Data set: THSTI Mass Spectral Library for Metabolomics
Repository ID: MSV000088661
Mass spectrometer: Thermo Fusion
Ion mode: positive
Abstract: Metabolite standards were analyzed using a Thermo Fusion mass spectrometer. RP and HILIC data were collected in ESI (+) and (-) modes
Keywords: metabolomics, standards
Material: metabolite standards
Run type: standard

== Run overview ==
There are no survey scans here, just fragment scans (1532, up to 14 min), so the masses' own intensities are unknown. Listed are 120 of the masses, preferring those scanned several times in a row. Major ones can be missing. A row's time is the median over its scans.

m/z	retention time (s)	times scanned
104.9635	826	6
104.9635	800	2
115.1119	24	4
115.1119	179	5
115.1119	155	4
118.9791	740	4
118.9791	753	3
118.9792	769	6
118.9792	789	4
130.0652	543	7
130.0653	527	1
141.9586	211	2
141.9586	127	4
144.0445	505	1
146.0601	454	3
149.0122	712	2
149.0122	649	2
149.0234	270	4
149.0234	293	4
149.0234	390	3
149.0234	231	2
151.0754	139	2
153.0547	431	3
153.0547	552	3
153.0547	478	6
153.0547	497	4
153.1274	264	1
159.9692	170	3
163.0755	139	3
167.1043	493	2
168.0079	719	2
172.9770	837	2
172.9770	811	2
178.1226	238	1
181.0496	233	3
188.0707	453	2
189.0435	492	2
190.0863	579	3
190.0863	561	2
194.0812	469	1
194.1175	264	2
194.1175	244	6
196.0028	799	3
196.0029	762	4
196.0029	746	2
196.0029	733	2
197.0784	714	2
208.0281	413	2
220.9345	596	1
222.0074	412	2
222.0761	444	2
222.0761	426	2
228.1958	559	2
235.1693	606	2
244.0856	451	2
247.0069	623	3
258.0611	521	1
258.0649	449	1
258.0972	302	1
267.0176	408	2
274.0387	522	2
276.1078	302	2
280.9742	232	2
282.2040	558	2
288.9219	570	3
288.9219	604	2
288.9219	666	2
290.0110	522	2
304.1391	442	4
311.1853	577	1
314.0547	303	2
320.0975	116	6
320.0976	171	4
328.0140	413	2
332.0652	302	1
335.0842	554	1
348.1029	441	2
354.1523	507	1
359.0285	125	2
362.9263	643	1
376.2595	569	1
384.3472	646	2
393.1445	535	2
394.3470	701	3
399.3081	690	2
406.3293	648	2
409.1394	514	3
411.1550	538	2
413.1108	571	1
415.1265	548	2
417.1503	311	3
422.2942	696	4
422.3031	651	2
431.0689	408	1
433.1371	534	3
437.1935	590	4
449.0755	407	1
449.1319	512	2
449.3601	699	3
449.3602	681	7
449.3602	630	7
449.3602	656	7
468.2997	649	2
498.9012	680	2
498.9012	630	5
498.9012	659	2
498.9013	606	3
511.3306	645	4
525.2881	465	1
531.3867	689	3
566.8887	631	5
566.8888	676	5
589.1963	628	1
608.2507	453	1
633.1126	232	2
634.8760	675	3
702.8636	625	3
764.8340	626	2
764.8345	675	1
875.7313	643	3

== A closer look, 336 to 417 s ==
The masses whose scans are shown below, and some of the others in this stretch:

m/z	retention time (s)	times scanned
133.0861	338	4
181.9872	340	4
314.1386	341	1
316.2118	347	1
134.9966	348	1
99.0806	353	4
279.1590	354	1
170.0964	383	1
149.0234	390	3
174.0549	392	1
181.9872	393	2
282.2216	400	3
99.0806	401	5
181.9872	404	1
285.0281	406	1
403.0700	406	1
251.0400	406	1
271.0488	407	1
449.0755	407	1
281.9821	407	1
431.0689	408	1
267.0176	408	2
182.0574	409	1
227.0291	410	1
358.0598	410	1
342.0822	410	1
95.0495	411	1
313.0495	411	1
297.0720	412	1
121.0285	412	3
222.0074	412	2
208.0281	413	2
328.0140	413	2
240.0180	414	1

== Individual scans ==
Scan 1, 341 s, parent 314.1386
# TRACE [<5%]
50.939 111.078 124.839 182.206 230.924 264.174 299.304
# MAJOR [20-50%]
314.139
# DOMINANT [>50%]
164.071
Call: Likely formula C18H19NO4 ([M+H]+, ion C18H20NO4+).

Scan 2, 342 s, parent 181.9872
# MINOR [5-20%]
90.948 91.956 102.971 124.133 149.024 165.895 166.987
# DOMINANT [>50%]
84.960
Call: Likely inorganic or metal-containing ion. This scan alone may not settle the call.

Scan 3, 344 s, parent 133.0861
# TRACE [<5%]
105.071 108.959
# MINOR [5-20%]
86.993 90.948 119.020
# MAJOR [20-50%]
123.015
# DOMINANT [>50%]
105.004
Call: Best ion formula, uncertain: C6H13O3+. Some main peaks are unassigned, so the spectrum may be mixed.

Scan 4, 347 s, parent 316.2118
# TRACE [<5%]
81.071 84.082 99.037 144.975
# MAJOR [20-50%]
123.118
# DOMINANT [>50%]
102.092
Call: Peaks explained: 123.118 C9H15+, 102.092 C5H12NO+, 84.082 C5H10N+. Likely formula C16H29NO5 ([M+H]+, ion C16H30NO5+). Class: Fatty Acyls.
Ranked candidates for C16H29NO5 [M+H]+:
- COC(=O)CCC(=O)OCCN1C(C)(C)CC(O)CC1(C)C (0.11)
- CC1(C)CC(OC(=O)CCCC(=O)O)CC(C)(C)N1CCO (in silico) (0.03)
- COC(=O)CCC(=O)OC1CC(C)(C)N(CCO)C(C)(C)C1 (in silico) (0.03)
- something else (0.83)

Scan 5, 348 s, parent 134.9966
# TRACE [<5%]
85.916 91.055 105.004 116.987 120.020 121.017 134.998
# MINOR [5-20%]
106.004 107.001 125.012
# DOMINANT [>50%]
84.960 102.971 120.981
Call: Likely inorganic or metal-containing ion.

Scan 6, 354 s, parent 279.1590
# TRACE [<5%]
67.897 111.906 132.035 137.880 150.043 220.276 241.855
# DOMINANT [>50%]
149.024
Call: Likely formula C16H22O4 ([M+H]+, ion C16H23O4+). Class: Benzene and substituted derivatives.
Ranked candidates for C16H22O4 [M+H]+:
- Dibutyl phthalate, CCCCOC(=O)c1ccccc1C(=O)OCCCC (0.34)
- Diisobutyl phthalate, CC(C)COC(=O)c1ccccc1C(=O)OCC(C)C (0.07)
- Octyl hydrogen phthalate, CCCCCCCCOC(=O)c1ccccc1C(=O)O (0.06)
- something else (0.53)

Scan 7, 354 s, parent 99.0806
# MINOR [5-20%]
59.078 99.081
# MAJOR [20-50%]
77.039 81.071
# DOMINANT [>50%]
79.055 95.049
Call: Precursor loses H2O to 81.071. Likely formula C6H10O ([M+H]+, ion C6H11O+).

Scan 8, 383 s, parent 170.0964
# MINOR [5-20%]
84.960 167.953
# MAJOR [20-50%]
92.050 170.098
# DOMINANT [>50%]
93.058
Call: Composition C12H12N+; not identified further. Class: Benzene and substituted derivatives.

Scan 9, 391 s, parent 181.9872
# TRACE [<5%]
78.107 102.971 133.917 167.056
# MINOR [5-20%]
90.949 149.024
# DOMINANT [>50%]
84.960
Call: Likely inorganic or metal-containing ion. This scan alone may not settle the call.

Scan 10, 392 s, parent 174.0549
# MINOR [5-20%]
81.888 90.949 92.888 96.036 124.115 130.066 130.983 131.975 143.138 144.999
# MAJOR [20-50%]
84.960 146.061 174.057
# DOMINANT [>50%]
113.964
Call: Precursor loses CO to 146.061, CO2 to 130.066. Peaks explained: 146.061 C9H8NO+, 130.066 C9H8N+. Likely formula C10H7NO2 ([M+H]+, ion C10H8NO2+). Some main peaks are unassigned, so the spectrum may be mixed.

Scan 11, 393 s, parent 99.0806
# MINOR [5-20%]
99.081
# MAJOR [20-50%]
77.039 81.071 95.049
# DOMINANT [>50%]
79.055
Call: Precursor loses H2O to 81.071. Likely formula C6H10O ([M+H]+, ion C6H11O+).

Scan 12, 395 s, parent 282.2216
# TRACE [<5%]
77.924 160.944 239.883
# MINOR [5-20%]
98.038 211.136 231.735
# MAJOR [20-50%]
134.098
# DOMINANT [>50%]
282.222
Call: Likely formula C20H27N ([M+H]+, ion C20H28N+). This scan alone may not settle the call.

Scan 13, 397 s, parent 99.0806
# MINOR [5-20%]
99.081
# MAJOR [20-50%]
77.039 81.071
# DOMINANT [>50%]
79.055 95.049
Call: Precursor loses H2O to 81.071. Likely formula C6H10O ([M+H]+, ion C6H11O+).

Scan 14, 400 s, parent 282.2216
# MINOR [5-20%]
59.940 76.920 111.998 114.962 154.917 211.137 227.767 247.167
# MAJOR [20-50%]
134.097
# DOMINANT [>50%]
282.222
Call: Likely formula C20H27N ([M+H]+, ion C20H28N+).

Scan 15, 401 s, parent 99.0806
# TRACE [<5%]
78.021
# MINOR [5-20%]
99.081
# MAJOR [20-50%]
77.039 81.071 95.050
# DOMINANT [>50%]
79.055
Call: Precursor loses H2O to 81.071. Likely formula C6H10O ([M+H]+, ion C6H11O+).

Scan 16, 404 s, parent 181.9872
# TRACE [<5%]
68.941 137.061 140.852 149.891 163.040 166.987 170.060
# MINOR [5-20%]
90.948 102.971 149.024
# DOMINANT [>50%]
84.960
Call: Likely inorganic or metal-containing ion. This scan alone may not settle the call.

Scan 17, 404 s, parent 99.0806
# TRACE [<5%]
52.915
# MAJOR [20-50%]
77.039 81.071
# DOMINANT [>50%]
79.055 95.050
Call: Precursor loses H2O to 81.071. Likely formula C6H10O ([M+H]+, ion C6H11O+).

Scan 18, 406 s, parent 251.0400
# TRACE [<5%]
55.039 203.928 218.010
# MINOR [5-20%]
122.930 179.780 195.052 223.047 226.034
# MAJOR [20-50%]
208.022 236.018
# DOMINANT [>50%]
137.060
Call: Ranked ion formulas (unconfirmed): C8H11O9+, score 0.43.

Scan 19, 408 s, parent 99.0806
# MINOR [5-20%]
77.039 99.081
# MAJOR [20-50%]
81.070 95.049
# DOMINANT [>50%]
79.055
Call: Precursor loses H2O to 81.070. Likely formula C6H10O ([M+H]+, ion C6H11O+).

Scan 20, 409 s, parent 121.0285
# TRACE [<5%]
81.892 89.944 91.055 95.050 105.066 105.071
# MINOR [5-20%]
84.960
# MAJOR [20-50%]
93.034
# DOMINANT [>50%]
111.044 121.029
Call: Precursor loses CO to 93.034. Composition C7H5O2+; not identified further.

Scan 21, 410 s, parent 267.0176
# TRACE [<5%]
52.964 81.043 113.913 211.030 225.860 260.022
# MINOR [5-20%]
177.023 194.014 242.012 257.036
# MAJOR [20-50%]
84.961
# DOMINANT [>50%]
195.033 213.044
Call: Probably not a sample metabolite as such: calcium adduct ion, CaC10H11O6+.

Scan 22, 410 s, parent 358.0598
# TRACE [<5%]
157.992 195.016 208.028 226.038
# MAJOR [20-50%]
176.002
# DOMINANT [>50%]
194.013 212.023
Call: Ranked ion formulas (unconfirmed): C14H16NO8S+, score 0.37.

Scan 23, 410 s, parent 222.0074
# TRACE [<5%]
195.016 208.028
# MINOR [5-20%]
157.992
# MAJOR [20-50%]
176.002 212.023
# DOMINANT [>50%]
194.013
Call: Probably not a sample metabolite as such: calcium adduct ion, CaC8H8NO4+.

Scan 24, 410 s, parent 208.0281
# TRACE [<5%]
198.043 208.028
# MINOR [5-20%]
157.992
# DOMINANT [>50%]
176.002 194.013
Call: Probably not a sample metabolite as such: calcium adduct ion, CaC8H10NO3+.

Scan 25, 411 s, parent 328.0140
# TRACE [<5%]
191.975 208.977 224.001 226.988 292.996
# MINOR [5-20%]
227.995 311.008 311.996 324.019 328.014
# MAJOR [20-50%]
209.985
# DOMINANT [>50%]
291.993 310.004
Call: Precursor loses H2O to 310.004, 2 H2O to 291.993. Likely formula C14H11Cl2NO4 ([M+H]+, ion C14H12Cl2NO4+). Class: Benzene and substituted derivatives.
Ranked candidates for C14H11Cl2NO4 [M+H]+:
- O=C(O)c1ccccc1Nc1c(Cl)cc(O)c(CO)c1Cl (0.21)
- something else (0.79)

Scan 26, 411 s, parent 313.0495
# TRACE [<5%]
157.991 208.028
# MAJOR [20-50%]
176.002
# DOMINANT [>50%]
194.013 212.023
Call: Ranked ion formulas (unconfirmed): C12H13N2O6S+, score 0.53. Top candidate: [M+H]+ of C12H12N2O6S.

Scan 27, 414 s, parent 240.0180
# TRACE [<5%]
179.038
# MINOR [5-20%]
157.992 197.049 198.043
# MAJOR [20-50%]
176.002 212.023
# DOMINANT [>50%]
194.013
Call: Precursor loses CO to 212.023, CH2O2 to 194.013, CH2O2 + H2O to 176.002. Best ion formula, uncertain: C3H12N3NaO4PS+.

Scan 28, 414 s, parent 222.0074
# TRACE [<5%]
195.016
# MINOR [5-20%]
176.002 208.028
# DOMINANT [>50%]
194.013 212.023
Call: Probably not a sample metabolite as such: calcium adduct ion, CaC8H8NO4+.

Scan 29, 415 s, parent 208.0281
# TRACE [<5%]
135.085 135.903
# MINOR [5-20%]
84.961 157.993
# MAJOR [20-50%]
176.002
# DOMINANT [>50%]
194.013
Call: Probably not a sample metabolite as such: calcium adduct ion, CaC8H10NO3+.

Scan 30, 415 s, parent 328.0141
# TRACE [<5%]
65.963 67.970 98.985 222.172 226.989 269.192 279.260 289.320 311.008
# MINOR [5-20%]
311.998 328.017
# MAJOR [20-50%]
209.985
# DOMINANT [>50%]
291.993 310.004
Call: Precursor loses H2O to 310.004, 2 H2O to 291.993. Likely formula C14H11Cl2NO4 ([M+H]+, ion C14H12Cl2NO4+). Class: Benzene and substituted derivatives.
Ranked candidates for C14H11Cl2NO4 [M+H]+:
- O=C(O)c1ccccc1Nc1c(Cl)cc(O)c(CO)c1Cl (0.21)
- something else (0.79)

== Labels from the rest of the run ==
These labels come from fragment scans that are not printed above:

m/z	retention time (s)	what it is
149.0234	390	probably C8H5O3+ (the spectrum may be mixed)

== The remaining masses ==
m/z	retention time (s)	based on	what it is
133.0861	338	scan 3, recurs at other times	tentatively C6H13O3+ (the spectrum may be mixed) (perhaps background, or a peak's tail)
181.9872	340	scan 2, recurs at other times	probably an inorganic or metal-containing ion (perhaps background, or a peak's tail)
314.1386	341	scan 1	probably C18H19NO4 [M+H]+
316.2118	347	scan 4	probably C16H29NO5 [M+H]+
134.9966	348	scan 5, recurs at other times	probably an inorganic or metal-containing ion (perhaps background, or a peak's tail)
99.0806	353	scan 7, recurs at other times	probably C6H10O [M+H]+ (perhaps background, or a peak's tail)
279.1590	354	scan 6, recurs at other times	probably C16H22O4 [M+H]+ (perhaps background, or a peak's tail)
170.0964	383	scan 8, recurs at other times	C12H12N+ (perhaps background, or a peak's tail)
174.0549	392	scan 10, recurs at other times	probably C10H7NO2 [M+H]+ (the spectrum may be mixed) (perhaps background, or a peak's tail)
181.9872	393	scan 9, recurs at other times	probably an inorganic or metal-containing ion (perhaps background, or a peak's tail)
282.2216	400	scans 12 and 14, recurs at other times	probably C20H27N [M+H]+ (perhaps background, or a peak's tail)
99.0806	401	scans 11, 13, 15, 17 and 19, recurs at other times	probably C6H10O [M+H]+ (perhaps background, or a peak's tail)
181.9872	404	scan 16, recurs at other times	probably an inorganic or metal-containing ion (perhaps background, or a peak's tail)
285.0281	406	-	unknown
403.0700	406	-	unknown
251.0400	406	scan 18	unknown
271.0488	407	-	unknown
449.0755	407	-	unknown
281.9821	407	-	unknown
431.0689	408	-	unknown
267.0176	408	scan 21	probably a calcium adduct ion
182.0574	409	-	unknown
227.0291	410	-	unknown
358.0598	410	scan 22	unknown
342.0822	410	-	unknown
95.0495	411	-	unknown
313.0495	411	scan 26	unknown
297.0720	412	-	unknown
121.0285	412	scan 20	probably C7H5O2+
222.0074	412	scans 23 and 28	probably a calcium adduct ion
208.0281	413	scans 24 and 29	probably a calcium adduct ion
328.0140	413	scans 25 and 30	probably C14H11Cl2NO4 [M+H]+
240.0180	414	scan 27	tentatively C3H12N3NaO4PS+